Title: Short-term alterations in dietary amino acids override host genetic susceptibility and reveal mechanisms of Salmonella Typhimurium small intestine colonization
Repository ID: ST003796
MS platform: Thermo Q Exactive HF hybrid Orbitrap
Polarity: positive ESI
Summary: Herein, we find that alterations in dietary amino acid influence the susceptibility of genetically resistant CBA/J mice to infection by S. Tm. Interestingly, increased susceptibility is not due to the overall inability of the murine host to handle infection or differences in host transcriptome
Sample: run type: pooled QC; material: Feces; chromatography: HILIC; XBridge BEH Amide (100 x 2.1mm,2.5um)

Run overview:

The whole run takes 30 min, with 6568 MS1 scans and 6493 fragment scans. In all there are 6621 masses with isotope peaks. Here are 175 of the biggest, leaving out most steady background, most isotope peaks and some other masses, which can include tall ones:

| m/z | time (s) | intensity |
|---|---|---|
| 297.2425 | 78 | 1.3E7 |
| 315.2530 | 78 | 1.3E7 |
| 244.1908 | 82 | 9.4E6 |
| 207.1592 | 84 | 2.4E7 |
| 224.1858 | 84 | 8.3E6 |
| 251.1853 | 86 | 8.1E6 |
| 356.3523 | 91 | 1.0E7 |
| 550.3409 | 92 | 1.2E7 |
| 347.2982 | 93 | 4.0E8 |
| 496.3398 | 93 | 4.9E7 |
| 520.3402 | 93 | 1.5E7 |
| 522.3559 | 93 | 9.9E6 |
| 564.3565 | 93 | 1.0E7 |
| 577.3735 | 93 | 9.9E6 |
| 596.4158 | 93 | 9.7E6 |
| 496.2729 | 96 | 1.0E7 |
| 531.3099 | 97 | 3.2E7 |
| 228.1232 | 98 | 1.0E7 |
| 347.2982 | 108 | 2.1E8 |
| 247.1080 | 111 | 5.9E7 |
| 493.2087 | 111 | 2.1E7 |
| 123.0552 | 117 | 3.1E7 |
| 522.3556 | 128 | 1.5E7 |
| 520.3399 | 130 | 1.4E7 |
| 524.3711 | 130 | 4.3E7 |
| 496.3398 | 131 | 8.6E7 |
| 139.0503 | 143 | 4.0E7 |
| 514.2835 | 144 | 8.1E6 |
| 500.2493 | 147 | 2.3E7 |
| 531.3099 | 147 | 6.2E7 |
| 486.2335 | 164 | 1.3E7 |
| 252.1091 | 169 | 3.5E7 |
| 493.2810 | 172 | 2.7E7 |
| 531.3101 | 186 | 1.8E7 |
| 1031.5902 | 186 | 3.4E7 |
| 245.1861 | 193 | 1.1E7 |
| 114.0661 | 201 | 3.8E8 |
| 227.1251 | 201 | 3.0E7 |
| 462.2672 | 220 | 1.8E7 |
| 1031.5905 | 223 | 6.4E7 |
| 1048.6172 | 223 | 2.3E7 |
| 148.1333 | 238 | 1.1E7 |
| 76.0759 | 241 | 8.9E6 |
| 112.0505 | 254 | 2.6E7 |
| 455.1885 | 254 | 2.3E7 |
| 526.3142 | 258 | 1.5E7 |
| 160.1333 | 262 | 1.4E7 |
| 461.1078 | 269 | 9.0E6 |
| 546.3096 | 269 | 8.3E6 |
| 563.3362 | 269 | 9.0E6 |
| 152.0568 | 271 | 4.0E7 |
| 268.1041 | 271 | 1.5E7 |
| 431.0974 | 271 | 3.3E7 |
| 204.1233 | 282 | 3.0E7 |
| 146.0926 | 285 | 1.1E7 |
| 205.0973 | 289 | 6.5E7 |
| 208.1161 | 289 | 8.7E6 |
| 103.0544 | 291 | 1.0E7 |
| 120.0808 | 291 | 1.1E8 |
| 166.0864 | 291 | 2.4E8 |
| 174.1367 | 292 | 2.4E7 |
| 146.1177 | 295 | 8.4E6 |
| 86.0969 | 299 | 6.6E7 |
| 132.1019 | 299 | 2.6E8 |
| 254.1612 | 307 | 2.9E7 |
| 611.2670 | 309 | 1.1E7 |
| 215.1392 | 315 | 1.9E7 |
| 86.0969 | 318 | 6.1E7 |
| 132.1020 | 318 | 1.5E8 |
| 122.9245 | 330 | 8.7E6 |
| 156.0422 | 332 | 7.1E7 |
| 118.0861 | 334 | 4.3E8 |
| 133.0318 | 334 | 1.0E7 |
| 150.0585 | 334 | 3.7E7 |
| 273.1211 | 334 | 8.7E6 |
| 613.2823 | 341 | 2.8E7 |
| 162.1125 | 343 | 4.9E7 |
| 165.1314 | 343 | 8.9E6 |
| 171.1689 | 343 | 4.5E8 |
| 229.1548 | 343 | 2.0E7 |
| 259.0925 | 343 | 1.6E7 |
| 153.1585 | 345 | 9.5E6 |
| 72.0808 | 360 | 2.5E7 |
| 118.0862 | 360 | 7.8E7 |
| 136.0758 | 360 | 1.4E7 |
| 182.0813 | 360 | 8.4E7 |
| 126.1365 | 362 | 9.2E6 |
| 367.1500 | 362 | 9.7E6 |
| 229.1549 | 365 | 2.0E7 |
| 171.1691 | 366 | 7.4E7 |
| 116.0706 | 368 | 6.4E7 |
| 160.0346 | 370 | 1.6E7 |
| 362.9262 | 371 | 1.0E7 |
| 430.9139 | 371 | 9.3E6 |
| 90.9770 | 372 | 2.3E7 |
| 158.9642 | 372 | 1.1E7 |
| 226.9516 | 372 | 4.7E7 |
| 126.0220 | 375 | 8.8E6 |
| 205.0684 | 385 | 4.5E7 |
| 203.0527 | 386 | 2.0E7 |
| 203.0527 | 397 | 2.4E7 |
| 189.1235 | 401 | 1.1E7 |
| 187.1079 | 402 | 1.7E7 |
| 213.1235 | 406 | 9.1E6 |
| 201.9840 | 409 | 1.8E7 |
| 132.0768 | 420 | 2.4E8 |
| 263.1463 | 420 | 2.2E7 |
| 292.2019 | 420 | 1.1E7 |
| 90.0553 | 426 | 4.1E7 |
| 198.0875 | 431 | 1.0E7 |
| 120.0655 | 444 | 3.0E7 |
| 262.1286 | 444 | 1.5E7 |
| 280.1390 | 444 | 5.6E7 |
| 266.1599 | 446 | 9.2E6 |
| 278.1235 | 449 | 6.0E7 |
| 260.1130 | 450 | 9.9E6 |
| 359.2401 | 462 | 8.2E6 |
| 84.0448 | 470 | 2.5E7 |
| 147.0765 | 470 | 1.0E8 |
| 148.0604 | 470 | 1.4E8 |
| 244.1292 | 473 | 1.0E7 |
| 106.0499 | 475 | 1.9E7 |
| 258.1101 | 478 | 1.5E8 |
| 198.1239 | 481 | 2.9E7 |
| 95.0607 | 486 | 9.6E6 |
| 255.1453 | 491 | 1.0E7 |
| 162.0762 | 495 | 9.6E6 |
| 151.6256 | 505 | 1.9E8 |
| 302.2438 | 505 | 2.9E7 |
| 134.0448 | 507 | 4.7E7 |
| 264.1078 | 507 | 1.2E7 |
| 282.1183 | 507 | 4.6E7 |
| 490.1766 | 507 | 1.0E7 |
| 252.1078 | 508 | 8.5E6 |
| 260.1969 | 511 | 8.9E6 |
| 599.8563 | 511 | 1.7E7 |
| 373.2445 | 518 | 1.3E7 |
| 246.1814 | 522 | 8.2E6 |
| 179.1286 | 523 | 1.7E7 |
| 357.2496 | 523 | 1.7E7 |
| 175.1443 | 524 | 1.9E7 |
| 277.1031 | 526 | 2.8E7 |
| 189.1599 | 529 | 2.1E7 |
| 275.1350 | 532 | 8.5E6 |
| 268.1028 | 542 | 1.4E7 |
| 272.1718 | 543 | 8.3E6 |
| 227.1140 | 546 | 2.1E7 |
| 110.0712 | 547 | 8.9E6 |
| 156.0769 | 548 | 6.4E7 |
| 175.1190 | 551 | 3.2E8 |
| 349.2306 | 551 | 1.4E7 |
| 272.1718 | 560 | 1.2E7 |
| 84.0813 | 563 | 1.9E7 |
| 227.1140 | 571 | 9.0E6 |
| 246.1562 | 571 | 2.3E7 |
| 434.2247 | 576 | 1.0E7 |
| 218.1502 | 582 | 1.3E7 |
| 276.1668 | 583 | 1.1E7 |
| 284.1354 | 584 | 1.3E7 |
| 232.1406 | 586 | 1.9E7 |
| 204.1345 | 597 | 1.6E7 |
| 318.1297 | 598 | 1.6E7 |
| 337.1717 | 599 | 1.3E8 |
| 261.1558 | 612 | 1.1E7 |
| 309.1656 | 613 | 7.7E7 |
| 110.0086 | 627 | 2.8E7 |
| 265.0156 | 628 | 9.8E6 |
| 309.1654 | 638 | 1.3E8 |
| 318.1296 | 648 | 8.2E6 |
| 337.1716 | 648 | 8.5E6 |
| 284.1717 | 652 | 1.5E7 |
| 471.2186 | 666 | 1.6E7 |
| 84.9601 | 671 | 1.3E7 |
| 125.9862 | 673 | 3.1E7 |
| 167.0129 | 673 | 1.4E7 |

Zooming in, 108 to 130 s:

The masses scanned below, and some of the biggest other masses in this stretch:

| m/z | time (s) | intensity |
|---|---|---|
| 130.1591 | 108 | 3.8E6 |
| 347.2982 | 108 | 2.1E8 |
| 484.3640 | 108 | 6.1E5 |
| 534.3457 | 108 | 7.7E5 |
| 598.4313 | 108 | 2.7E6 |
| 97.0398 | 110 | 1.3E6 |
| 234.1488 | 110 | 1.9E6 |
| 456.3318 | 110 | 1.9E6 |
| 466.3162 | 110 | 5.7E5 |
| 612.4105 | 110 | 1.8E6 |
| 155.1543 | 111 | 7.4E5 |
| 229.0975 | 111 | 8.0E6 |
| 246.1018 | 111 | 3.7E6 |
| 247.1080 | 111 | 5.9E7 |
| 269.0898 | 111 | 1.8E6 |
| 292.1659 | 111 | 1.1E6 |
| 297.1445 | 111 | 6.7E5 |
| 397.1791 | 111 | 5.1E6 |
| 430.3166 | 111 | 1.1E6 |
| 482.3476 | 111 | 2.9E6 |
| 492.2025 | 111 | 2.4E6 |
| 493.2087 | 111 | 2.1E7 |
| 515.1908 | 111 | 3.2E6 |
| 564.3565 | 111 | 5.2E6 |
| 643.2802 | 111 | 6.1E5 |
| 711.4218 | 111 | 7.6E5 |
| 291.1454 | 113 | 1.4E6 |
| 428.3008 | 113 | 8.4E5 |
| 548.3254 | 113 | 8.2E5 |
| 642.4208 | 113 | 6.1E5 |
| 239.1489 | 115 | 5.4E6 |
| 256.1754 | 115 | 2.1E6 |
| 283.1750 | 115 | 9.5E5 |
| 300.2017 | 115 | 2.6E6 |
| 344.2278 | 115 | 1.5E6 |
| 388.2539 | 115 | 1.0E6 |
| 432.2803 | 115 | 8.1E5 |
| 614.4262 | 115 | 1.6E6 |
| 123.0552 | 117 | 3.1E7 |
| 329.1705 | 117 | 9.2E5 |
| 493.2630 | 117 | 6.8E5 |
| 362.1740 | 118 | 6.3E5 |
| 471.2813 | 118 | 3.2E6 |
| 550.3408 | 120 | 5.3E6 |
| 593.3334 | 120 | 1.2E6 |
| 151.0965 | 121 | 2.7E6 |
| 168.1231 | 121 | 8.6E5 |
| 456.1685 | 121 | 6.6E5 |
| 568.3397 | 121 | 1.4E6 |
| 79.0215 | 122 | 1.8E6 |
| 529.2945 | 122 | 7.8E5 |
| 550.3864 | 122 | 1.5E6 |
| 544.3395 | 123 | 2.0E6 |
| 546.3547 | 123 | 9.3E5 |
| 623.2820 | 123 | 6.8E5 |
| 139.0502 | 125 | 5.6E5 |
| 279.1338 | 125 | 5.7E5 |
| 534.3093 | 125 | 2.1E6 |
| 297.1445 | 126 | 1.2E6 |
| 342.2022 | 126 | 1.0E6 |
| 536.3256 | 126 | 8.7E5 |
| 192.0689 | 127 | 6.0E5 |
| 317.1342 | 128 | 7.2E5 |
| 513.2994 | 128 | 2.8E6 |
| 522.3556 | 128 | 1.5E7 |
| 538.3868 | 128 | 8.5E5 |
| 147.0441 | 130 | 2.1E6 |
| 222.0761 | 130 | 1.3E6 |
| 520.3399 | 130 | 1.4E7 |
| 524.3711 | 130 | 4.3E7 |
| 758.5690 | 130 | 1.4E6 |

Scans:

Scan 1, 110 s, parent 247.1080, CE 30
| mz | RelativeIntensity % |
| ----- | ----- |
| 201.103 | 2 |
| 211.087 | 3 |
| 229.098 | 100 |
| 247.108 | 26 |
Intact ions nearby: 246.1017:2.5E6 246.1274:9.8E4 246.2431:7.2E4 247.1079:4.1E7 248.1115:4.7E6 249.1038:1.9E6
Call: Ion formula C13H15N2O3+; adduct and structure open.
Fragment ions:
- 229.098 C13H13N2O2+ (loss of H2O)
- 247.108 precursor

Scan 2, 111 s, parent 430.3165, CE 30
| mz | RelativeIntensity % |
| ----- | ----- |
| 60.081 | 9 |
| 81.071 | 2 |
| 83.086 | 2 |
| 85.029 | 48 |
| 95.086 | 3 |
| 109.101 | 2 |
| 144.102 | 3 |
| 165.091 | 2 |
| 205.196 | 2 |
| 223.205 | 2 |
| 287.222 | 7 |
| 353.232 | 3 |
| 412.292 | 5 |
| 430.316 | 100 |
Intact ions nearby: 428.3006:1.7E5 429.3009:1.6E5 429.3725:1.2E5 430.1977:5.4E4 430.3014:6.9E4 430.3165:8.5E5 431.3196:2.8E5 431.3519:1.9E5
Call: Fragments are those of a acylcarnitine. Mass fits CAR 16:1;O2, C23H43NO6, as [M+H]+.
Fragment ions:
- 60.081 C3H10N+
- 81.071 C6H9+
- 83.086 C6H11+
- 85.029 C4H5O2+
- 95.086 C7H11+
- 109.101 C8H13+
- 144.102 C7H14NO2+
- 205.196 C15H25+
- 287.222 C16H31O4+
- 353.232 C20H33O5+
- 430.316 precursor

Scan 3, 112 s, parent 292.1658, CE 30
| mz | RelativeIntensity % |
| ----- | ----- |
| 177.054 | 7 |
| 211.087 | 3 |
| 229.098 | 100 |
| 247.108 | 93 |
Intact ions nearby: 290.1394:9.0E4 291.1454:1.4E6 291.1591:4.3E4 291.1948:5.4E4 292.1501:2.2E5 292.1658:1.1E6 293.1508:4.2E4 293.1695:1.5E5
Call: Ion formula probably C15H22N3O3+.
Fragment ions:
- 177.054 C10H9O3+
- 229.098 C13H13N2O2+
- 247.108 C13H15N2O3+ (loss of C2H7N)

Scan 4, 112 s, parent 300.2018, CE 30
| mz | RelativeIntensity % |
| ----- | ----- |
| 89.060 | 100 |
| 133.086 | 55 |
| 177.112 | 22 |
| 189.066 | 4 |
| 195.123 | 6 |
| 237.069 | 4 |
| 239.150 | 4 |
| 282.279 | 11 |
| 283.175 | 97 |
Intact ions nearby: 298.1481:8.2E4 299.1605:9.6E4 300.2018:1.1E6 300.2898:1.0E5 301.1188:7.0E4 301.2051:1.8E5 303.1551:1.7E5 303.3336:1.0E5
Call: C12H26O7, seen as [M+NH4]+; assigned to Hexaethylene glycol, OCCOCCOCCOCCOCCOCCO.
Fragment ions:
- 89.060 C4H9O2+ (piece *CCOCCO)
- 133.086 C6H13O3+ (piece *CCOCCOCCO)
- 195.123 C8H19O5+ (piece *OCCOCCOCCOCCO)
- 239.150 C10H23O6+ (piece *OCCOCCOCCOCCOCCO)
- 283.175 C12H27O7+ (loss of NH3)
Candidates for C12H26O7 [M+NH4]+, with the chance of each:
- Hexaethylene glycol, OCCOCCOCCOCCOCCOCCO: 94%
- something else: 6%

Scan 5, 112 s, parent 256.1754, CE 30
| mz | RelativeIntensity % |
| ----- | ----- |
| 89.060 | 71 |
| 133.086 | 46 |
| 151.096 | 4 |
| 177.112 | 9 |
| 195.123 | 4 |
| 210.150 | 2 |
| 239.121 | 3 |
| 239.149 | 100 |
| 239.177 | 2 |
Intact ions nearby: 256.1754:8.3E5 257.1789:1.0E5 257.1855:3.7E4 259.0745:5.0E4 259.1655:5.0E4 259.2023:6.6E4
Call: C10H22O6, seen as [M+NH4]+; assigned to pentaethylene glycol, OCCOCCOCCOCCOCCO.
Fragment ions:
- 89.060 C4H9O2+ (piece *CCOCCO)
- 133.086 C6H13O3+ (piece *CCOCCOCCO)
- 177.112 C8H17O4+ (piece *CCOCCOCCOCCO)
- 239.149 C10H23O6+ (loss of NH3)
Candidates for C10H22O6 [M+NH4]+, with the chance of each:
- pentaethylene glycol, OCCOCCOCCOCCOCCO: 91%
- something else: 9%

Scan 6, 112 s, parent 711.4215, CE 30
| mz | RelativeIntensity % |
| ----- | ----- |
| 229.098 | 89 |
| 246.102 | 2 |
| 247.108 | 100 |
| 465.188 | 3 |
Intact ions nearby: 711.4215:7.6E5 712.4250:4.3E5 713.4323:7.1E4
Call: Ranked ion formulas (unconfirmed): C40H59N2O9+, score 0.38.

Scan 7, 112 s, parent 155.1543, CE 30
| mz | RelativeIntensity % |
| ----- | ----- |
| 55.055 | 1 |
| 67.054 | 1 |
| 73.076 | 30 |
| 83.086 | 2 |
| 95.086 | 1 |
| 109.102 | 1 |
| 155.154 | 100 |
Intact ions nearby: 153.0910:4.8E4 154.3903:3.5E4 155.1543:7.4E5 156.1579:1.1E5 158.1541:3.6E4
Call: Likely formula C9H18N2 ([M+H]+, ion C9H19N2+).
Fragment ions:
- 73.076 C3H9N2+ (loss of C6H10)
- 83.086 C6H11+ (loss of C3H8N2)
- 155.154 precursor
Candidates for C9H18N2 [M+H]+, with the chance of each:
- N'-cyclohexyl-N,N-dimethylmethanimidamide, CN(C)C=NC1CCCCC1: 7%
- N'-cyclohexylpropanimidamide, CCC(N)=NC1CCCCC1: 5%
- something else: 88%

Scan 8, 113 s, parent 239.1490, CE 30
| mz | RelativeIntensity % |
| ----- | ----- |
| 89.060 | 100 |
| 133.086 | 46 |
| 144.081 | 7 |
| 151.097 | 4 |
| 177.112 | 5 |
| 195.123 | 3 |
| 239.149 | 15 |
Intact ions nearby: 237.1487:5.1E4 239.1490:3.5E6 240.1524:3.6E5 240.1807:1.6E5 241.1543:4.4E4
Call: Comes out with scan 5, and together they fit one molecule, C10H22O6, as [M+NH4]+ there and [M+H]+ here. So this ion is probably C10H23O6+.
Fragment ions:
- 89.060 C4H9O2+
- 133.086 C6H13O3+
- 151.097 C6H15O4+ (loss of C4H8O2)
- 177.112 C8H17O4+ (loss of C2H6O2)
- 239.149 precursor

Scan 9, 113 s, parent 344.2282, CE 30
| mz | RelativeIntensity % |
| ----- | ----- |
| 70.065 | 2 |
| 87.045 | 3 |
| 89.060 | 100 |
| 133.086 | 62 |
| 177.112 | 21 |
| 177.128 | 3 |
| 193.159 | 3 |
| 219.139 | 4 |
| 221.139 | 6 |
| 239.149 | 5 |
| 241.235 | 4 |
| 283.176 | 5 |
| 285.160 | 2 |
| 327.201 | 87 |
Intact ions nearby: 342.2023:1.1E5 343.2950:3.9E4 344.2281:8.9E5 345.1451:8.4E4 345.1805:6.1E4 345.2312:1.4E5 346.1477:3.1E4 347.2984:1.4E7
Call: C14H30O8, seen as [M+NH4]+; assigned to heptaethylene glycol, OCCOCCOCCOCCOCCOCCOCCO. Likely class: Organooxygen compounds.
Fragment ions:
- 89.060 C4H9O2+ (piece *CCOCCO)
- 133.086 C6H13O3+ (piece *CCOCCOCCO)
- 177.112 C8H17O4+ (piece *CCOCCOCCOCCO)
- 239.149 C10H23O6+ (piece *OCCOCCOCCOCCOCCO)
- 283.176 C12H27O7+ (piece *OCCOCCOCCOCCOCCOCCO)
- 327.201 C14H31O8+ (loss of NH3)
Candidates for C14H30O8 [M+NH4]+, with the chance of each:
- heptaethylene glycol, OCCOCCOCCOCCOCCOCCOCCO: 94%
- something else: 6%

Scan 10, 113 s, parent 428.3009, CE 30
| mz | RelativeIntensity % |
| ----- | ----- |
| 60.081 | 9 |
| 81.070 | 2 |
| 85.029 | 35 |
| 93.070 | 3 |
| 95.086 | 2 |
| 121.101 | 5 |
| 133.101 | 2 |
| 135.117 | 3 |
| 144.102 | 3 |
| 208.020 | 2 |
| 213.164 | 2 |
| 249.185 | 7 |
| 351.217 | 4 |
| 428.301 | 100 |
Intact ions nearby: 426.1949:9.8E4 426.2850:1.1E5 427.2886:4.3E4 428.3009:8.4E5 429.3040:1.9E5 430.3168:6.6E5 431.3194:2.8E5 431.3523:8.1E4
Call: Level 3: CAR 16:2;O2 | C23H41NO6 | [M+H]+.
Fragment ions:
- 60.081 C3H10N+
- 81.070 C6H9+
- 85.029 C4H5O2+
- 93.070 C7H9+
- 95.086 C7H11+
- 121.101 C9H13+
- 133.101 C10H13+
- 135.117 C10H15+
- 144.102 C7H14NO2+
- 213.164 C16H21+
- 249.185 C16H25O2+
- 351.217 C20H31O5+
- 428.301 precursor

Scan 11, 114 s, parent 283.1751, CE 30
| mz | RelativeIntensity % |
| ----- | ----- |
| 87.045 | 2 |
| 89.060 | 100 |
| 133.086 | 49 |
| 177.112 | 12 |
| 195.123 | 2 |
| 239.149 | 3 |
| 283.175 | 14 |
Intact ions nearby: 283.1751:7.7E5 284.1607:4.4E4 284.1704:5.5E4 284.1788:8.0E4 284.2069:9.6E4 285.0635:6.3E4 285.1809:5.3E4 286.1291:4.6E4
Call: Elutes with scan 4, and together they fit one molecule, C12H26O7, as [M+NH4]+ there and [M+H]+ here. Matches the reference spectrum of Hexaethylene glycol. Formula C12H26O7, ion [M+H]+, structure OCCOCCOCCOCCOCCOCCO.
Fragment ions:
- 87.045 C4H7O2+
- 89.060 C4H9O2+ (piece *CCOCCO)
- 133.086 C6H13O3+ (piece *CCOCCOCCO)
- 177.112 C8H17O4+ (piece *CCOCCOCCOCCO)
- 195.123 C8H19O5+ (piece *OCCOCCOCCOCCO)
- 239.149 C10H23O6+ (loss of C2H4O)
- 283.175 precursor

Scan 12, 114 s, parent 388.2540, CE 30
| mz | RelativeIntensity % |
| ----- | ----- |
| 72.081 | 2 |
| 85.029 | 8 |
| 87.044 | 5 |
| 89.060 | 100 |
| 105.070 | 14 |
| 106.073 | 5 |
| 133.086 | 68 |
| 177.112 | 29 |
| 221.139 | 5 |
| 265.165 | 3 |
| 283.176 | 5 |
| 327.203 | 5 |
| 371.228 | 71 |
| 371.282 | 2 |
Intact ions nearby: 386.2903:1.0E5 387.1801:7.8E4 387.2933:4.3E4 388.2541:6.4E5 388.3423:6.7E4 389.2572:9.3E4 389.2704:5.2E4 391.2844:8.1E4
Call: C16H34O9, seen as [M+NH4]+; assigned to Octaethylene glycol, OCCOCCOCCOCCOCCOCCOCCOCCO.
Fragment ions:
- 85.029 C4H5O2+
- 87.044 C4H7O2+
- 89.060 C4H9O2+ (piece *CCOCCO)
- 105.070 C8H9+
- 133.086 C6H13O3+ (piece *CCOCCOCCO)
- 177.112 C8H17O4+ (piece *CCOCCOCCOCCO)
- 371.228 C16H35O9+ (loss of NH3)
Candidates for C16H34O9 [M+NH4]+, with the chance of each:
- Octaethylene glycol, OCCOCCOCCOCCOCCOCCOCCOCCO: 91%
- something else: 9%

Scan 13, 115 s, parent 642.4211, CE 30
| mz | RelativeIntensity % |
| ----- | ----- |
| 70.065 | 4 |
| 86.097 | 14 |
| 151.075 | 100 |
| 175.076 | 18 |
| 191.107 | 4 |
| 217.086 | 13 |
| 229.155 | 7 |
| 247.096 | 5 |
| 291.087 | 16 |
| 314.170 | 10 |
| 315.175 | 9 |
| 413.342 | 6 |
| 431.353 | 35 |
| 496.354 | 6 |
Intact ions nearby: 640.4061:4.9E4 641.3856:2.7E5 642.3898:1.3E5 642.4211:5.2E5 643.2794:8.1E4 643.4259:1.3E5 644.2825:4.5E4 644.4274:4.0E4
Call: Likely formula C34H56O10 ([M+NH4]+, ion C34H60NO10+).
Fragment ions:
- 151.075 C9H11O2+
- 175.076 C11H11O2+
- 217.086 C13H13O3+
- 247.096 C14H15O4+
- 291.087 C15H15O6+
- 315.175 C23H23O+
- 413.342 C28H45O2+
- 431.353 C28H47O3+

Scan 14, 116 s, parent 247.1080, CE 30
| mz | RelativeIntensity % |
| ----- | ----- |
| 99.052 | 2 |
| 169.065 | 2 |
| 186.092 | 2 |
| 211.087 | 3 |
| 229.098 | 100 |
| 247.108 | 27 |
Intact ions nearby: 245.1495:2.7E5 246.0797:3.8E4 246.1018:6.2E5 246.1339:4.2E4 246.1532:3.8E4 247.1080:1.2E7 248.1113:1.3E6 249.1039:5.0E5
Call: Ion formula C13H15N2O3+; adduct and structure open.
Fragment ions:
- 229.098 C13H13N2O2+ (loss of H2O)
- 247.108 precursor

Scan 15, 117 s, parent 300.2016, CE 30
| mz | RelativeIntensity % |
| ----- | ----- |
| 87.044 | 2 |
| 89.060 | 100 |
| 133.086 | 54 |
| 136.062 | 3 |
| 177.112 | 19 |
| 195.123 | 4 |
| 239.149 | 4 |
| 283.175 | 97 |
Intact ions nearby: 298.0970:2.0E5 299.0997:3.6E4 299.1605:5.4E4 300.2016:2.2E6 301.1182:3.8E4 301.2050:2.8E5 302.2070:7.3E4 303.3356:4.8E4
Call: C12H26O7, seen as [M+NH4]+; assigned to Hexaethylene glycol, OCCOCCOCCOCCOCCOCCO.
Fragment ions:
- 89.060 C4H9O2+ (piece *CCOCCO)
- 133.086 C6H13O3+ (piece *CCOCCOCCO)
- 195.123 C8H19O5+ (piece *OCCOCCOCCOCCO)
- 283.175 C12H27O7+ (loss of NH3)
Candidates for C12H26O7 [M+NH4]+, with the chance of each:
- Hexaethylene glycol, OCCOCCOCCOCCOCCOCCO: 95%
- something else: 5%

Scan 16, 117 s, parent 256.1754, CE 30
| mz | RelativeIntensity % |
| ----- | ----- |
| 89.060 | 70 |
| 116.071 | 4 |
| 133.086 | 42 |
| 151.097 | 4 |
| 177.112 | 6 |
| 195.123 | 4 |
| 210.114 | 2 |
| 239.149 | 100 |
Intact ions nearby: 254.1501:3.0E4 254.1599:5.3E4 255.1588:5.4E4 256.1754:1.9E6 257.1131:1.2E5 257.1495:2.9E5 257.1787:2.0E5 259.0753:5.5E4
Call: C10H22O6, seen as [M+NH4]+; assigned to pentaethylene glycol, OCCOCCOCCOCCOCCO.
Fragment ions:
- 89.060 C4H9O2+ (piece *CCOCCO)
- 133.086 C6H13O3+ (piece *CCOCCOCCO)
- 151.097 C6H15O4+ (piece *OCCOCCOCCO)
- 177.112 C8H17O4+ (piece *CCOCCOCCOCCO)
- 239.149 C10H23O6+ (loss of NH3)
Candidates for C10H22O6 [M+NH4]+, with the chance of each:
- pentaethylene glycol, OCCOCCOCCOCCOCCO: 91%
- something else: 9%

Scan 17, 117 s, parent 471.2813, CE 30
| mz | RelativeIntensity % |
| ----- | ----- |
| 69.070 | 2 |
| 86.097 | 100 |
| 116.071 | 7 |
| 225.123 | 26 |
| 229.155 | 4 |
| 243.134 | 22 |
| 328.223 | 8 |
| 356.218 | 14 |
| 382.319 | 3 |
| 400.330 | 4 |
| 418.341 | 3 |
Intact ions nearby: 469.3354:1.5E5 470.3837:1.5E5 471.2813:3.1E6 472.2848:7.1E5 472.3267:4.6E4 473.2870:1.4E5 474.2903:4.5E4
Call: Likely formula C22H38N4O7 ([M+H]+, ion C22H39N4O7+).
Fragment ions:
- 86.097 C5H12N+
- 116.071 C5H10NO2+
- 225.123 C11H17N2O3+
- 243.134 C11H19N2O4+
- 328.223 C16H30N3O4+
- 356.218 C17H30N3O5+

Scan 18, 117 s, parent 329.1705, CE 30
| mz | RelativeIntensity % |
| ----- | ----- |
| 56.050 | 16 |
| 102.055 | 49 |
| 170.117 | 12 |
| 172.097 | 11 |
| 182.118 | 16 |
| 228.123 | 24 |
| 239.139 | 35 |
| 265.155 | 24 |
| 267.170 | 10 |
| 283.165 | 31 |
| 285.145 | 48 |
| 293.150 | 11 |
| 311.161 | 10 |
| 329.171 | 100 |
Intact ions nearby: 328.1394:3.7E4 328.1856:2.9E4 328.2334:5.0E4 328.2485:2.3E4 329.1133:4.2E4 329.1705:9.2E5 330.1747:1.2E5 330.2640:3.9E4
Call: Ion formula C15H25N2O6+; adduct and structure open. Likely class: Carboxylic acids and derivatives.
Fragment ions:
- 56.050 C3H6N+
- 102.055 C4H8NO2+
- 170.117 C9H16NO2+
- 172.097 C8H14NO3+
- 182.118 C10H16NO2+
- 228.123 C11H18NO4+
- 239.139 C12H19N2O3+ (loss of C3H6O3)
- 265.155 C14H21N2O3+ (loss of CH2O2 + H2O)
- 267.170 C14H23N2O3+ (loss of CH2O3)
- 283.165 C14H23N2O4+ (loss of CH2O2)
- 285.145 C13H21N2O5+ (loss of C2H4O)
- 293.150 C15H21N2O4+ (loss of 2 H2O)
- 329.171 precursor

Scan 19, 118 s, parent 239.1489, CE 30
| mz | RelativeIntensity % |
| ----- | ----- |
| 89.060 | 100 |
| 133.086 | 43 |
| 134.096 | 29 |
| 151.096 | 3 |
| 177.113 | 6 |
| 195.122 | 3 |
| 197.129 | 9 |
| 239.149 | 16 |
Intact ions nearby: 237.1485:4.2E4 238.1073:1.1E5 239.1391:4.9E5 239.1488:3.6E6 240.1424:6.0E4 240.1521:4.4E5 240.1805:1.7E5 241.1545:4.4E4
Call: Elutes with scan 5, and together they fit one molecule, C10H22O6, as [M+NH4]+ there and [M+H]+ here. So this ion is probably C10H23O6+.
Fragment ions:
- 89.060 C4H9O2+
- 133.086 C6H13O3+
- 177.113 C8H17O4+ (loss of C2H6O2)
- 239.149 precursor

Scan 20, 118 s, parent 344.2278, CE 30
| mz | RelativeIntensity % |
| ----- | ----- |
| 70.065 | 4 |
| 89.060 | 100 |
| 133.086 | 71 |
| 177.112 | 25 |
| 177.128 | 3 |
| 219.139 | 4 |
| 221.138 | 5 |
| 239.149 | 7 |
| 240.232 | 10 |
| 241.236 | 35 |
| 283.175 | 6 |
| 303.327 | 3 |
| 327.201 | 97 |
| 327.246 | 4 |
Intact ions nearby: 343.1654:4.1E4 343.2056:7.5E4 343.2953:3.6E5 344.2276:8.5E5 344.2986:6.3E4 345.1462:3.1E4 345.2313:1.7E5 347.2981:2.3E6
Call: C14H30O8, seen as [M+NH4]+; assigned to heptaethylene glycol, OCCOCCOCCOCCOCCOCCOCCO.
Fragment ions:
- 89.060 C4H9O2+ (piece *CCOCCO)
- 133.086 C6H13O3+ (piece *CCOCCOCCO)
- 177.112 C8H17O4+ (piece *CCOCCOCCOCCO)
- 239.149 C10H23O6+ (piece *OCCOCCOCCOCCOCCO)
- 283.175 C12H27O7+ (piece *OCCOCCOCCOCCOCCOCCO)
- 327.201 C14H31O8+ (loss of NH3)
Candidates for C14H30O8 [M+NH4]+, with the chance of each:
- heptaethylene glycol, OCCOCCOCCOCCOCCOCCOCCO: 93%
- something else: 7%

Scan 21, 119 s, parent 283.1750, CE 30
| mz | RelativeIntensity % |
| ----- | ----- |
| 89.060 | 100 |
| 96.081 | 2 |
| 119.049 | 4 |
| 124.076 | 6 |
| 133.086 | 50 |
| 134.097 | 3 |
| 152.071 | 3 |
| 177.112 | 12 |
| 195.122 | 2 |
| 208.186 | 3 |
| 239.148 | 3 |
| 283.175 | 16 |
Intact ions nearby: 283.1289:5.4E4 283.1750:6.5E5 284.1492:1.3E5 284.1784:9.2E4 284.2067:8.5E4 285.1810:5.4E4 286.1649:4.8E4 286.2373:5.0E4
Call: Comes out with scan 4, and the two masses fit one molecule, C12H26O7, as [M+NH4]+ there and [M+H]+ here. Putatively Hexaethylene glycol (C12H26O7, [M+H]+): OCCOCCOCCOCCOCCOCCO.
Fragment ions:
- 89.060 C4H9O2+ (piece *CCOCCO)
- 133.086 C6H13O3+ (piece *CCOCCOCCO)
- 177.112 C8H17O4+ (piece *CCOCCOCCOCCO)
- 195.122 C8H19O5+ (piece *OCCOCCOCCOCCO)
- 239.148 C10H23O6+ (loss of C2H4O)
- 283.175 precursor

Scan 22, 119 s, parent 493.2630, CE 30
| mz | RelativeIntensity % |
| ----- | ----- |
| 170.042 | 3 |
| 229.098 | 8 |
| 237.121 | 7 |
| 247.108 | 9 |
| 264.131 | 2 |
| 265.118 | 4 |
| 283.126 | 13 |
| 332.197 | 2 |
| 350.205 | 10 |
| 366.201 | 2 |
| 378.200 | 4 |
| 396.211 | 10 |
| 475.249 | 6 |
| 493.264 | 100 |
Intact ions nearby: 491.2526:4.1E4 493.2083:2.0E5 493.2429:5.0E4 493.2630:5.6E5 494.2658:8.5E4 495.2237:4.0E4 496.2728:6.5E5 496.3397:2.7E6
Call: Comes out with scan 17, and together they fit one molecule, C22H38N4O7, as [M+H]+ there and [M+Na]+ here. That would make the ion C22H38N4NaO7+.
Fragment ions:
- 170.042 C5H9NNaO4+
- 229.098 C13H13N2O2+
- 237.121 C10H18N2NaO3+
- 247.108 C13H15N2O3+
- 264.131 C11H19N3NaO3+
- 265.118 C13H17N2O4+
- 332.197 C18H26N3O3+
- 350.205 C16H29N3NaO4+
- 366.201 C16H29N3NaO5+
- 378.200 C17H29N3NaO5+
- 396.211 C17H31N3NaO6+ (loss of C5H7NO)
- 493.264 precursor

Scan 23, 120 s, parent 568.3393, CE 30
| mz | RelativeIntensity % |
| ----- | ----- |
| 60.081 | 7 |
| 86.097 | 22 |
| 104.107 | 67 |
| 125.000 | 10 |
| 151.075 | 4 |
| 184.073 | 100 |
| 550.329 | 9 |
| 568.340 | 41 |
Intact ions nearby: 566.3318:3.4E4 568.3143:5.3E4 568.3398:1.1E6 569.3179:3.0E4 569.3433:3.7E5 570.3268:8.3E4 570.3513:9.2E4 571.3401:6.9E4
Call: Fragments are those of a lysophosphatidylcholine. Mass fits LPC 22:6, C30H50NO7P, as [M+H]+.
Fragment ions:
- 60.081 C3H10N+
- 86.097 C5H12N+
- 104.107 C5H14NO+
- 125.000 C2H6O4P+
- 151.075 C9H11O2+
- 184.073 C5H15NO4P+
- 550.329 C30H49NO6P+ (loss of H2O)
- 568.340 precursor

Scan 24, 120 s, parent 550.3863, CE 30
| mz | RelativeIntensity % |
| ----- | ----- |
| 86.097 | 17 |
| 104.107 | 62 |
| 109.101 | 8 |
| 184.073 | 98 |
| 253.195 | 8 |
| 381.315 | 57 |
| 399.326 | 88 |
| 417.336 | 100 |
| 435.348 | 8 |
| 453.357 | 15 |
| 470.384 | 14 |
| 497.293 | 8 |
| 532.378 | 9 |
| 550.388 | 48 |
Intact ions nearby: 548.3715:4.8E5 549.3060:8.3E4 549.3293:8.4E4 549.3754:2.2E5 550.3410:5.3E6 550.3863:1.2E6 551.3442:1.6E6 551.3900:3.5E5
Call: Probably LPC 20:1, C28H56NO7P, as [M+H]+. The spectrum may be mixed.
Fragment ions:
- 86.097 C5H12N+
- 104.107 C5H14NO+
- 109.101 C8H13+
- 184.073 C5H15NO4P+
- 253.195 C19H25+
- 381.315 C27H41O+
- 399.326 C27H43O2+
- 417.336 C27H45O3+
- 435.348 C27H47O4+
- 550.388 precursor

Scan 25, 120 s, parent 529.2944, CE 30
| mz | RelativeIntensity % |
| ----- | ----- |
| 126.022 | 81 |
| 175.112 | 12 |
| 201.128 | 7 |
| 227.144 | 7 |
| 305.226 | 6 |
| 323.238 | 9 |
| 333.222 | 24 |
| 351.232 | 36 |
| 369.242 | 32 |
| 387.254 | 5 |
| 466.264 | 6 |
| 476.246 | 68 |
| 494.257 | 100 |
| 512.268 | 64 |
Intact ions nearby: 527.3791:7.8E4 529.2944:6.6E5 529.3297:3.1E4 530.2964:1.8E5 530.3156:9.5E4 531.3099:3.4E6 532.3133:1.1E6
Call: Likely formula C26H41NO7S ([M+NH4]+, ion C26H45N2O7S+). Likely class: Steroids and steroid derivatives.
Fragment ions:
- 126.022 C2H8NO3S+
- 175.112 C12H15O+
- 201.128 C14H17O+
- 227.144 C16H19O+
- 323.238 C23H31O+
- 333.222 C24H29O+
- 387.254 C24H35O4+
- 476.246 C26H38NO5S+ (loss of 2 H2O + NH3)
- 494.257 C26H40NO6S+ (loss of H2O + NH3)
- 512.268 C26H42NO7S+ (loss of NH3)

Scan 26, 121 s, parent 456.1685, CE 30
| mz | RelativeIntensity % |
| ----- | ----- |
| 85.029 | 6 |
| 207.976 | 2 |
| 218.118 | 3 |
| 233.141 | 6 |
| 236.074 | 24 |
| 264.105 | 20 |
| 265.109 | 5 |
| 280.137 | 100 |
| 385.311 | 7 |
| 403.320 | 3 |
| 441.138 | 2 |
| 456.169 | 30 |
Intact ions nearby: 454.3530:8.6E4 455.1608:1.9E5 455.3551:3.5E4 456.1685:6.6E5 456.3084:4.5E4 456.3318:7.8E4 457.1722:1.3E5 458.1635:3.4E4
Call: Ranked ion formulas (unconfirmed): C21H30NO8S+, score 0.76. Assuming C21H30NO8S+: assigned product ions: 280.137 C15H22NO2S+, 264.105 C14H18NO2S+, 236.074 C12H14NO2S+, 85.029 C4H5O2+. Losses from the precursor: C6H8O6 to 280.137.

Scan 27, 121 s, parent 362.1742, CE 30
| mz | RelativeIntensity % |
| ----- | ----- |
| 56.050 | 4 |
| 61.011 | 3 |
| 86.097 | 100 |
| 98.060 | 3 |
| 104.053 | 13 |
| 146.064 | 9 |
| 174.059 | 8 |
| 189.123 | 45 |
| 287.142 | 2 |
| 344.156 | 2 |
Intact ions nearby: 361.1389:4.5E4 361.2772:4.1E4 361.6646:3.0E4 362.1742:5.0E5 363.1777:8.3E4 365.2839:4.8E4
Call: Likely formula C15H27N3O5S ([M+H]+, ion C15H28N3O5S+).
Fragment ions:
- 56.050 C3H6N+
- 86.097 C5H12N+
- 104.053 C4H10NS+
- 146.064 C6H12NOS+
- 174.059 C7H12NO2S+
- 189.123 C8H17N2O3+
Candidates for C15H27N3O5S [M+H]+, with the chance of each:
- CSCCC(NC(C)=O)C(=O)NC(CC(C)C)C(=O)NCC(=O)O (in silico): 18%
- something else: 82%

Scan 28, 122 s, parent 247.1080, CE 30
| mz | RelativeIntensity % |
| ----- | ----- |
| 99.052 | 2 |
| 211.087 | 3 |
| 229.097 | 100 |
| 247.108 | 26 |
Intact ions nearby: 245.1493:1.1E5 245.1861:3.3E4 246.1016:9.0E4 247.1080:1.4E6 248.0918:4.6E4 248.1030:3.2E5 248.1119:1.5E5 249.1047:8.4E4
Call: Ion formula C13H15N2O3+; adduct and structure open.
Fragment ions:
- 229.097 C13H13N2O2+ (loss of H2O)
- 247.108 precursor

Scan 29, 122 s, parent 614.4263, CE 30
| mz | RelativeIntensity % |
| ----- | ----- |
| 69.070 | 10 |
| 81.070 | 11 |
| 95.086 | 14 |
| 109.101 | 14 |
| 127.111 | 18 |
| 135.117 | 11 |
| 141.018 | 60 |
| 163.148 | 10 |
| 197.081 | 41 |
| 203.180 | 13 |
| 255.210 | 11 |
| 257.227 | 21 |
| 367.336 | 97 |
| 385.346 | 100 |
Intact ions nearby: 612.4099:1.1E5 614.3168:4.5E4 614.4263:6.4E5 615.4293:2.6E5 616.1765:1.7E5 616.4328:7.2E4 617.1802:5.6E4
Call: Likely formula C33H56O9 ([M+NH4]+, ion C33H60NO9+).
Fragment ions:
- 69.070 C5H9+
- 81.070 C6H9+
- 95.086 C7H11+
- 109.101 C8H13+
- 127.111 C8H15O+
- 135.117 C10H15+
- 141.018 C6H5O4+
- 163.148 C12H19+
- 197.081 C10H13O4+
- 203.180 C15H23+
- 255.210 C19H27+
- 257.227 C19H29+
- 385.346 C27H45O+

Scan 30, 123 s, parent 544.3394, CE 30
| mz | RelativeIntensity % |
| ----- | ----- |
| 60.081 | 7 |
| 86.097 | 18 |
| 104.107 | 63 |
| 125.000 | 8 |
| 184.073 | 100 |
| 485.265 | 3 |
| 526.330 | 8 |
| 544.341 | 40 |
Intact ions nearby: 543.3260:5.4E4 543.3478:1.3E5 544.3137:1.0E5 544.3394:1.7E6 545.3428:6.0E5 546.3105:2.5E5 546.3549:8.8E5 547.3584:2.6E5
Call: Ion formula C26H52NNaO7P+; adduct and structure open. Another ion of the same compound would help confirm this.
Fragment ions:
- 60.081 C3H10N+
- 86.097 C5H12N+
- 104.107 C5H14NO+
- 544.341 precursor

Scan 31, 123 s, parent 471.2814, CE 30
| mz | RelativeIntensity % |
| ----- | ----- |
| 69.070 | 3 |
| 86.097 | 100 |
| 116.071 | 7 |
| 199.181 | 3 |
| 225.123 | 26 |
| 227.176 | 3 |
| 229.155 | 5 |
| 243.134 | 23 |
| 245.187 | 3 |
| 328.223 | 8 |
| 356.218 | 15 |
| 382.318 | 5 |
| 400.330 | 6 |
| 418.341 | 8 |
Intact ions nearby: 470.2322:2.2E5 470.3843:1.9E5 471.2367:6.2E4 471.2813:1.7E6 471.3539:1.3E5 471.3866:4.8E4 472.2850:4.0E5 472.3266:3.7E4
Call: Likely formula C22H38N4O7 ([M+H]+, ion C22H39N4O7+).
Fragment ions:
- 86.097 C5H12N+
- 116.071 C5H10NO2+
- 225.123 C11H17N2O3+
- 229.155 C11H21N2O3+
- 243.134 C11H19N2O4+
- 328.223 C16H30N3O4+
- 356.218 C17H30N3O5+

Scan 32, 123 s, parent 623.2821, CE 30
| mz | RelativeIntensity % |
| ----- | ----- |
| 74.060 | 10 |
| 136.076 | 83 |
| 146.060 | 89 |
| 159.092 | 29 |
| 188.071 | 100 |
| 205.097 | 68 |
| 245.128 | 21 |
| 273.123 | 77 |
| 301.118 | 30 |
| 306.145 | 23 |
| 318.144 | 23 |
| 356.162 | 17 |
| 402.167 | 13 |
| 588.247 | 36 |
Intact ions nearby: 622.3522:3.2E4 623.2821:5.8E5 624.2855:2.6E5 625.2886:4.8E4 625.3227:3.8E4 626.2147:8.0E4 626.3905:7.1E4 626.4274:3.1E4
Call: Ion formula probably C31H39N6O8+.
Fragment ions:
- 74.060 C3H8NO+
- 136.076 C8H10NO+
- 146.060 C9H8NO+
- 159.092 C10H11N2+
- 188.071 C11H10NO2+
- 205.097 C11H13N2O2+
- 245.128 C14H17N2O2+
- 273.123 C15H17N2O3+
- 301.118 C16H17N2O4+
- 306.145 C15H20N3O4+
- 318.144 C14H18N6O3+•
- 356.162 C19H22N3O4+
- 402.167 C20H24N3O6+
- 588.247 C31H34N5O7+ (loss of H2O + NH3)

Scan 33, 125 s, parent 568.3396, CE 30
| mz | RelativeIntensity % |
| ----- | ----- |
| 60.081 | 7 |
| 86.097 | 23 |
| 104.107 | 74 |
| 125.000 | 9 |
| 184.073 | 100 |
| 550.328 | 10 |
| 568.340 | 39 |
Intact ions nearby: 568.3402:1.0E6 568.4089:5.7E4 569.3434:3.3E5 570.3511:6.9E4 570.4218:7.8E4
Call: Fragments are those of a lysophosphatidylcholine. Mass fits LPC 22:6, C30H50NO7P, as [M+H]+.
Fragment ions:
- 60.081 C3H10N+
- 86.097 C5H12N+
- 104.107 C5H14NO+
- 125.000 C2H6O4P+
- 184.073 C5H15NO4P+
- 568.340 precursor

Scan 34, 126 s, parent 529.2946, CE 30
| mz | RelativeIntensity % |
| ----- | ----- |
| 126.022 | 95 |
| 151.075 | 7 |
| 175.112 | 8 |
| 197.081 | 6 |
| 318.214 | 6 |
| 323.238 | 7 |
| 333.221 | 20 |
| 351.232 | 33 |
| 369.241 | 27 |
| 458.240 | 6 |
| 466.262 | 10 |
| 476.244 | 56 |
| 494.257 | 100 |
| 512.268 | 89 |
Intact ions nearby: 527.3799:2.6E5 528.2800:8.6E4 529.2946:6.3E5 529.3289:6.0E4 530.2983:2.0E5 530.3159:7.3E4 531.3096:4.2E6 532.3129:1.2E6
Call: Likely formula C26H41NO7S ([M+NH4]+, ion C26H45N2O7S+).
Fragment ions:
- 126.022 C2H8NO3S+
- 151.075 C9H11O2+
- 175.112 C12H15O+
- 197.081 C10H13O4+
- 323.238 C23H31O+
- 369.241 C16H37N2O5S+
- 466.262 C25H40NO5S+ (loss of CH5NO2)
- 494.257 C26H40NO6S+ (loss of H2O + NH3)
- 512.268 C26H42NO7S+ (loss of NH3)
Candidates for C26H41NO7S [M+NH4]+, with the chance of each:
- CC(CCC(=O)NCCS(=O)(=O)O)C1CCC2C3C(=O)C(=O)C4CC(O)CCC4(C)C3CCC12C (in silico): 10%
- something else: 90%

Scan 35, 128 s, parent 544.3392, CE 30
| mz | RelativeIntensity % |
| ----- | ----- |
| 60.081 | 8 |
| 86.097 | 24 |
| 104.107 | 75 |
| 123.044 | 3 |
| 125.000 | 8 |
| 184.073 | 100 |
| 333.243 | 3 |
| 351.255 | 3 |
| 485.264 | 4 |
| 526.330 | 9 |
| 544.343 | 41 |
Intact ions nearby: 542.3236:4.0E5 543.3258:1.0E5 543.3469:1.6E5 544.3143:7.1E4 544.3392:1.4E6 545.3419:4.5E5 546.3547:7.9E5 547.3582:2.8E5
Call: Ion formula C26H52NNaO7P+; adduct and structure open. Likely class: Glycerophospholipids. Another ion of the same compound would help confirm this.
Fragment ions:
- 60.081 C3H10N+
- 86.097 C5H12N+
- 104.107 C5H14NO+
- 544.343 precursor

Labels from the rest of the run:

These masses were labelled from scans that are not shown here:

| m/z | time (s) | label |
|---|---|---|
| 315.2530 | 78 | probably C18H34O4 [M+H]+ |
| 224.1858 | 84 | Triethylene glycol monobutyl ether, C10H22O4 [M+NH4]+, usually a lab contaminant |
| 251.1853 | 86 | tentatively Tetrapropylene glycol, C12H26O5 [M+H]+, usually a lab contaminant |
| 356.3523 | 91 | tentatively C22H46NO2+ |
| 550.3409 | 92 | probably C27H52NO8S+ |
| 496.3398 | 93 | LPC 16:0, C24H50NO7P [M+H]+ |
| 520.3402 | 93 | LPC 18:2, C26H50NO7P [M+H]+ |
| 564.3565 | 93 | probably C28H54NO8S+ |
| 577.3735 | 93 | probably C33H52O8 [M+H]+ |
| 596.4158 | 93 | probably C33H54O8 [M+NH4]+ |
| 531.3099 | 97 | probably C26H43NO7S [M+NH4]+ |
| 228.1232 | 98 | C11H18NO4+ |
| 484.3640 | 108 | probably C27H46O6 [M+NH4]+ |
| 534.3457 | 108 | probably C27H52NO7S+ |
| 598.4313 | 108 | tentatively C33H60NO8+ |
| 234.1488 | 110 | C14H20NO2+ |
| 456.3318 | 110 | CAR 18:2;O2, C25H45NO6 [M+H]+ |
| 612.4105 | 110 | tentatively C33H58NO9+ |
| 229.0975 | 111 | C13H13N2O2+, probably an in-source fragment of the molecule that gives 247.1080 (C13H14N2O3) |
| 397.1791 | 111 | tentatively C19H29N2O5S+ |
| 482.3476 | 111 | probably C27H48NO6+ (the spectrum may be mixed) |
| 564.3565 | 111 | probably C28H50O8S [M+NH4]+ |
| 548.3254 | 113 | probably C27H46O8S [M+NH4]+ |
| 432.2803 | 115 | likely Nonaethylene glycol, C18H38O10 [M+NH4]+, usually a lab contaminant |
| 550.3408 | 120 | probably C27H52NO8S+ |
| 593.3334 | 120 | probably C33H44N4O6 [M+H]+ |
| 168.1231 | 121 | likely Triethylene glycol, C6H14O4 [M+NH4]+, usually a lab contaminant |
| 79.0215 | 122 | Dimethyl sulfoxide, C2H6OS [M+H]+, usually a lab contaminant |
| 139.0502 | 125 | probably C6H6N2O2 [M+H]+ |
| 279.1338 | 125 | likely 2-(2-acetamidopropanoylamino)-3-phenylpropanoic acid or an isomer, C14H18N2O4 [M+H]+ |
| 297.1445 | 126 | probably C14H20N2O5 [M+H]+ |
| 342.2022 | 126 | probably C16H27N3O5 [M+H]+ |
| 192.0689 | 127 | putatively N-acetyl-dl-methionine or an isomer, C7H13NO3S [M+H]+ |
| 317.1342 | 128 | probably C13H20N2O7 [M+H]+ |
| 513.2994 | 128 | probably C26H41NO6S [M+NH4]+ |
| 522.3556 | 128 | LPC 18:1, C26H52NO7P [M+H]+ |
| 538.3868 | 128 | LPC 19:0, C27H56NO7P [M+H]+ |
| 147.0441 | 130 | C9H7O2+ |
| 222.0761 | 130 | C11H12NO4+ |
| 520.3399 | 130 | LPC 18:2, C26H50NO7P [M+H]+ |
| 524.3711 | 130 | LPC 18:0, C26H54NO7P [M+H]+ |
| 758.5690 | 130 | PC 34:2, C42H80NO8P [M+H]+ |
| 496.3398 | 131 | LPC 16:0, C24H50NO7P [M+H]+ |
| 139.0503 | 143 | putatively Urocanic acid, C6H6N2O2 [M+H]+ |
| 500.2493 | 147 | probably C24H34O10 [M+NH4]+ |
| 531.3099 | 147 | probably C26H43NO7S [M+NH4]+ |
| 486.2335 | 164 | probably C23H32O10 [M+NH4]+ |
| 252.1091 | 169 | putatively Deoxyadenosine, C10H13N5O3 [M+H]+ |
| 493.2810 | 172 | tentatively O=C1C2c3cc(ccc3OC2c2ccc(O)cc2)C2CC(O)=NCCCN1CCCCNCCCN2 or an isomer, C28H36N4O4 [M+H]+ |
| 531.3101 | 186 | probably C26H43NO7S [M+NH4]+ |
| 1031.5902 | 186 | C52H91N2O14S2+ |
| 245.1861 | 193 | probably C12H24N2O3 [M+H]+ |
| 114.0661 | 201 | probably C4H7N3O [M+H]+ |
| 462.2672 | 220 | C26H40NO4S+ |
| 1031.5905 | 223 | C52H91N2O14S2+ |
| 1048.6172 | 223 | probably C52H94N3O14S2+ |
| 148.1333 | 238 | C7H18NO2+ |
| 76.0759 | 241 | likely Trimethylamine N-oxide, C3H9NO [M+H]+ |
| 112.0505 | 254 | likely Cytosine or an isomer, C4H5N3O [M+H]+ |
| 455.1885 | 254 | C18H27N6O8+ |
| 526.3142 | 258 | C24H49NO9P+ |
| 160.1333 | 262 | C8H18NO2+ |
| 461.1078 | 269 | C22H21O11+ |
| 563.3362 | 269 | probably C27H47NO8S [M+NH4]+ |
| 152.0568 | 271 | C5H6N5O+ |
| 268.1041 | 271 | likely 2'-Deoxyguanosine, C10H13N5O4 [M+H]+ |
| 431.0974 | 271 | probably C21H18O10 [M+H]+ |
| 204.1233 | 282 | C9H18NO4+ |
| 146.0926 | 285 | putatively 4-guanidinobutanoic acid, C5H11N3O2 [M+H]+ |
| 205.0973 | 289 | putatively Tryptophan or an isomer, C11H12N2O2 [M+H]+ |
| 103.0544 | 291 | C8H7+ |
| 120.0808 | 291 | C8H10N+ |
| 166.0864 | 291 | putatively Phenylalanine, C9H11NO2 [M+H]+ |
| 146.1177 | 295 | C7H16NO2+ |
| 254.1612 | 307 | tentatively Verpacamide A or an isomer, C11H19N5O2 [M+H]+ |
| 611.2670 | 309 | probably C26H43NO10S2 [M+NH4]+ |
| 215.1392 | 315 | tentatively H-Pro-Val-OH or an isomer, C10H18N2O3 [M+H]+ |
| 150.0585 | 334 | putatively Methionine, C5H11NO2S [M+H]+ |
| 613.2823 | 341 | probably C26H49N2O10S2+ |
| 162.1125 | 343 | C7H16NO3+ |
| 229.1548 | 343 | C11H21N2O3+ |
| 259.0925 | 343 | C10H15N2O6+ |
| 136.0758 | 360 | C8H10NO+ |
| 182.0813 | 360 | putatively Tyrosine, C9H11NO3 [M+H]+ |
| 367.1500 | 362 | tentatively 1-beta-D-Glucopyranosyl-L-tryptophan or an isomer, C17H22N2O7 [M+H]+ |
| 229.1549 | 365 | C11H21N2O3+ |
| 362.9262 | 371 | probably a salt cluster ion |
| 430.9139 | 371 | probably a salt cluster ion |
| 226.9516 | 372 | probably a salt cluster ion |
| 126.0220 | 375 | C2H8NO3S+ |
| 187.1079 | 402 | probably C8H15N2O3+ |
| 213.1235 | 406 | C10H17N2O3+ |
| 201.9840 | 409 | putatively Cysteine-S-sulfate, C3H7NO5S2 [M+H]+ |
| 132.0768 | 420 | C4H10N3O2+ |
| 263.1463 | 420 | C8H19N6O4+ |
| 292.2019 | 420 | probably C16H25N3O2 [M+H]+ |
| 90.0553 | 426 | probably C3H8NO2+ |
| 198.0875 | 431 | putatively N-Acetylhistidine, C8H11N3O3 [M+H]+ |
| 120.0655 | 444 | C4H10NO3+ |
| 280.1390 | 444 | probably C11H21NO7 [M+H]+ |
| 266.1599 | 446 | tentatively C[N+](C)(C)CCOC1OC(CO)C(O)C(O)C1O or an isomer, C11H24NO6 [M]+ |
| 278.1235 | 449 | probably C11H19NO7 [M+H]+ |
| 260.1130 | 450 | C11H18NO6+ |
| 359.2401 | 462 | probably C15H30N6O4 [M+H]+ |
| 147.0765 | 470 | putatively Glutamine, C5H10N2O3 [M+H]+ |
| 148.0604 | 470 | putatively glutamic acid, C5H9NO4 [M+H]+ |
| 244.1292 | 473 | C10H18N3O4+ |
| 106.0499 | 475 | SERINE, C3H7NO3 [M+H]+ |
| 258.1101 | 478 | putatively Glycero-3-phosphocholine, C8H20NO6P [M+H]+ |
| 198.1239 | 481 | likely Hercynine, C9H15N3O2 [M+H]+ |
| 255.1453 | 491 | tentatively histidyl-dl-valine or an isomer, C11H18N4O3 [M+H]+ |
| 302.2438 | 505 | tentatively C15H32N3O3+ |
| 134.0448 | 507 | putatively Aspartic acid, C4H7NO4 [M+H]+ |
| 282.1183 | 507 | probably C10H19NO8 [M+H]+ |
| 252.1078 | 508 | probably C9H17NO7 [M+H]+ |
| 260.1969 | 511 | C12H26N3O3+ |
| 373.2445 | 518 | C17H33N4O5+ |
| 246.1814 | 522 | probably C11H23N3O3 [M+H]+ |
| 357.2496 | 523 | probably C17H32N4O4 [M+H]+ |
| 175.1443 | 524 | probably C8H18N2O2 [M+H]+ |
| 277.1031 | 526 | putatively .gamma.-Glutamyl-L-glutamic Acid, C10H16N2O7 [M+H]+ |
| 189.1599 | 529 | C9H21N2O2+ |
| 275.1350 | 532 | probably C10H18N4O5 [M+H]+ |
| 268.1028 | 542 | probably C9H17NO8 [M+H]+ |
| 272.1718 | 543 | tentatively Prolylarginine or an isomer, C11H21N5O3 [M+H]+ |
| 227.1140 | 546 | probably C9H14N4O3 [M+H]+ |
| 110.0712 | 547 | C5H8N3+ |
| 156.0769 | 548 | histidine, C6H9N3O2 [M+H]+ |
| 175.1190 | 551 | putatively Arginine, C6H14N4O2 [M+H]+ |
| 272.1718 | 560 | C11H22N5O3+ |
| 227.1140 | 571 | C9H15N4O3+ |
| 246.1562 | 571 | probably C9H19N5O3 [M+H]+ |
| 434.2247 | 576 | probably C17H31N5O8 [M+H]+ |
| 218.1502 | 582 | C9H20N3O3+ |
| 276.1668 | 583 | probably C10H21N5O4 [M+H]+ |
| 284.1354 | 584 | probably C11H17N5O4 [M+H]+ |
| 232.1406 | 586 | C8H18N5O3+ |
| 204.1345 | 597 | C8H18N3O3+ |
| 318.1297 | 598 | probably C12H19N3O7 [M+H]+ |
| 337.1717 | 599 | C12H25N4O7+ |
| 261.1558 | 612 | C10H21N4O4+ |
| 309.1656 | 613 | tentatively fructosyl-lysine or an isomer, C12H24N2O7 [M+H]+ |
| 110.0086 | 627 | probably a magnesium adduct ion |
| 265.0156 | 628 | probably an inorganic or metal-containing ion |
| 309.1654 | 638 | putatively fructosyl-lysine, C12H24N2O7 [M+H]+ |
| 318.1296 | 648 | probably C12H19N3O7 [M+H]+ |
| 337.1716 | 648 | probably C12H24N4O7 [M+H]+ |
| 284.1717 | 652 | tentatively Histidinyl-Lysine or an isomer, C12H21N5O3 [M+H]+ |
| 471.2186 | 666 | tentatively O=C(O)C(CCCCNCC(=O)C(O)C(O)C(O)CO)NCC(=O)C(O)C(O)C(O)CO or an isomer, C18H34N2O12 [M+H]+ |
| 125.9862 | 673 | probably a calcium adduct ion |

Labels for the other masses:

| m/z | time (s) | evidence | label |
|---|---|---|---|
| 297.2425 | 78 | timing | probably [M+H-H2O]+ of the molecule that gives 315.2530 (C18H34O4) |
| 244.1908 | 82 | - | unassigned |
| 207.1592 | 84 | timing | probably [M+H]+ of the molecule that gives 224.1858 (Triethylene glycol monobutyl ether), usually a lab contaminant |
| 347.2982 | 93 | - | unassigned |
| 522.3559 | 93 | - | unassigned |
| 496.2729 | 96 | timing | probably [M+H-H2O]+ of the molecule that gives 531.3099 (C26H43NO7S) |
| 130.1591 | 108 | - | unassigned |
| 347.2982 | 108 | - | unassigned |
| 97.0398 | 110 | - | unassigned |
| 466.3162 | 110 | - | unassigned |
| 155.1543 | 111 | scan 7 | probably C9H18N2 [M+H]+ |
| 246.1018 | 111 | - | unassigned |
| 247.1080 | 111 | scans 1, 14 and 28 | C13H15N2O3+, which with 269.0898, 493.2087, 515.1908 and 229.0975 fits [M+H]+ of C13H14N2O3 |
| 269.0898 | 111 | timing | probably [M+Na]+ of the molecule that gives 247.1080 (C13H14N2O3) |
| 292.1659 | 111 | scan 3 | tentatively C15H22N3O3+ |
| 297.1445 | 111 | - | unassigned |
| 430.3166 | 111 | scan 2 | CAR 16:1;O2, C23H43NO6 [M+H]+ |
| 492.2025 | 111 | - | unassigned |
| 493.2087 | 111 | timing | probably [2M+H]+ of the molecule that gives 247.1080 (C13H14N2O3) |
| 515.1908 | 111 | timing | probably [2M+Na]+ of the molecule that gives 247.1080 (C13H14N2O3) |
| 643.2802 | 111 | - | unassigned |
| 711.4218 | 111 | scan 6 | unassigned |
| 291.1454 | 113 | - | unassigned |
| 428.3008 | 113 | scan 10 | CAR 16:2;O2, C23H41NO6 [M+H]+ |
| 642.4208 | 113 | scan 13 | probably C34H56O10 [M+NH4]+ |
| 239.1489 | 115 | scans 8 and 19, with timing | probably [M+H]+ of the molecule that gives 256.1754 (pentaethylene glycol), usually a lab contaminant |
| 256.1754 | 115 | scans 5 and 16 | pentaethylene glycol, C10H22O6 [M+NH4]+, usually a lab contaminant |
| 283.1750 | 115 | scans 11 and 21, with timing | probably [M+H]+ of the molecule that gives 300.2017 (Hexaethylene glycol), usually a lab contaminant |
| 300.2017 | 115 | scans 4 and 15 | Hexaethylene glycol, C12H26O7 [M+NH4]+, usually a lab contaminant |
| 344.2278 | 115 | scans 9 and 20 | heptaethylene glycol, C14H30O8 [M+NH4]+, usually a lab contaminant |
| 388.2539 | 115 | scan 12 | Octaethylene glycol, C16H34O9 [M+NH4]+, usually a lab contaminant |
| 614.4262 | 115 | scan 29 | probably C33H56O9 [M+NH4]+ |
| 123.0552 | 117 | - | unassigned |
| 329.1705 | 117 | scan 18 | C15H25N2O6+ |
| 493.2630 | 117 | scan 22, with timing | probably [M+Na]+ of the molecule that gives 471.2813 (C22H38N4O7) |
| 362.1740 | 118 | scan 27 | probably C15H27N3O5S [M+H]+ |
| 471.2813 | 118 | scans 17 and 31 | probably C22H38N4O7 [M+H]+ |
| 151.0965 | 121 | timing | probably [M+H]+ of the molecule that gives 168.1231 (likely Triethylene glycol), usually a lab contaminant |
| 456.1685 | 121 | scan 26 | unassigned |
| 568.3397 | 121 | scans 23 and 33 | LPC 22:6, C30H50NO7P [M+H]+ |
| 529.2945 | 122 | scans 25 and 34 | probably C26H41NO7S [M+NH4]+ |
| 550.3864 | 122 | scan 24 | likely LPC 20:1, C28H56NO7P [M+H]+ (the spectrum may be mixed) |
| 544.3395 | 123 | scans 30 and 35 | probably C26H52NNaO7P+ |
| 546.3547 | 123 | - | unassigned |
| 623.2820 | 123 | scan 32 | tentatively C31H39N6O8+ |
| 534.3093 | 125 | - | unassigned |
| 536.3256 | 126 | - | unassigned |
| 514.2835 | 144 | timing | probably [M+H]+ of the molecule that gives 531.3099 (C26H43NO7S) |
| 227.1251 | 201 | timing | probably [2M+H]+ of the molecule that gives 114.0661 (C4H7N3O) |
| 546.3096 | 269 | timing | probably [M+H]+ of the molecule that gives 563.3362 (C27H47NO8S) |
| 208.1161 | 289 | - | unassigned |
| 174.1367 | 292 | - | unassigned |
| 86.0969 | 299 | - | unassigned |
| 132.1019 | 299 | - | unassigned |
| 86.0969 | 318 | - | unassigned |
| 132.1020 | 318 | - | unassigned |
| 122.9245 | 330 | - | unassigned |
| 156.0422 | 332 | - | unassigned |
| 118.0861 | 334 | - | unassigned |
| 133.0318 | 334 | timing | probably [M+H-NH3]+ of the molecule that gives 150.0585 (putatively Methionine) |
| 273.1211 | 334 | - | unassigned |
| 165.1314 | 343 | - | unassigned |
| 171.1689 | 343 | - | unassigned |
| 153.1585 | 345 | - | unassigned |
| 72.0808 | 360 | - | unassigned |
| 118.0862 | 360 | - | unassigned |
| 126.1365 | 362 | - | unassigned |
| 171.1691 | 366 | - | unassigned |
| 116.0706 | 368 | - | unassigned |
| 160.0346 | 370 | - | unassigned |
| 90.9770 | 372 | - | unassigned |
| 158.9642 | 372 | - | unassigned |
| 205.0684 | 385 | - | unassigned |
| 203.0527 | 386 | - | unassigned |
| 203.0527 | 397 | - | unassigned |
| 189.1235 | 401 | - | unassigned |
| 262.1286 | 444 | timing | probably [M+H-H2O]+ of the molecule that gives 280.1390 (C11H21NO7) |
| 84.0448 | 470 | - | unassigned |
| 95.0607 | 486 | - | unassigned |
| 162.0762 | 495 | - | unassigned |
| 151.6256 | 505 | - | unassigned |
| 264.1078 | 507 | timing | probably [M+H-H2O]+ of the molecule that gives 282.1183 (C10H19NO8) |
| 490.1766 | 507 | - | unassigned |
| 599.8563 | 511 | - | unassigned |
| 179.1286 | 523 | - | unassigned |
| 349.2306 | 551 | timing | probably [2M+H]+ of the molecule that gives 175.1190 (putatively Arginine) |
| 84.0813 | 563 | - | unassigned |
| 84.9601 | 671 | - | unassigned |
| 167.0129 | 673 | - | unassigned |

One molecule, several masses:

- At 78 s, 2 masses probably come from one molecule, C18H34O4: 315.2530 [M+H]+ and 297.2425 [M+H-H2O]+.
- At 84 s, 2 masses probably come from one molecule, Triethylene glycol monobutyl ether (C10H22O4), usually a lab contaminant: 224.1858 [M+NH4]+ and 207.1592 [M+H]+.
- At 97 s, 2 masses probably come from one molecule, C26H43NO7S: 531.3099 [M+NH4]+ and 496.2729 [M+H-H2O]+.
- At 111 s, 5 masses probably come from one molecule, C13H14N2O3: 247.1080 [M+H]+, 269.0898 [M+Na]+, 493.2087 [2M+H]+, 515.1908 [2M+Na]+ and 229.0975 fragment.
- At 115 s, 2 masses probably come from one molecule, Hexaethylene glycol (C12H26O7), usually a lab contaminant: 300.2017 [M+NH4]+ and 283.1750 [M+H]+.
- At 115 s, 2 masses probably come from one molecule, pentaethylene glycol (C10H22O6), usually a lab contaminant: 256.1754 [M+NH4]+ and 239.1489 [M+H]+.
- At 118 s, 2 masses probably come from one molecule, C22H38N4O7: 471.2813 [M+H]+ and 493.2630 [M+Na]+.
- At 121 s, 2 masses probably come from one molecule, likely Triethylene glycol (C6H14O4), usually a lab contaminant: 168.1231 [M+NH4]+ and 151.0965 [M+H]+.
- At 147 s, 2 masses probably come from one molecule, C26H43NO7S: 531.3099 [M+NH4]+ and 514.2835 [M+H]+.
- At 201 s, 2 masses probably come from one molecule, C4H7N3O: 114.0661 [M+H]+ and 227.1251 [2M+H]+.
- At 269 s, 2 masses probably come from one molecule, C27H47NO8S: 563.3362 [M+NH4]+ and 546.3096 [M+H]+.
- At 334 s, 2 masses probably come from one molecule, putatively Methionine (C5H11NO2S): 150.0585 [M+H]+ and 133.0318 [M+H-NH3]+.
- At 444 s, 2 masses probably come from one molecule, C11H21NO7: 280.1390 [M+H]+ and 262.1286 [M+H-H2O]+.
- At 507 s, 2 masses probably come from one molecule, C10H19NO8: 282.1183 [M+H]+ and 264.1078 [M+H-H2O]+.
- At 551 s, 2 masses probably come from one molecule, putatively Arginine (C6H14N4O2): 175.1190 [M+H]+ and 349.2306 [2M+H]+.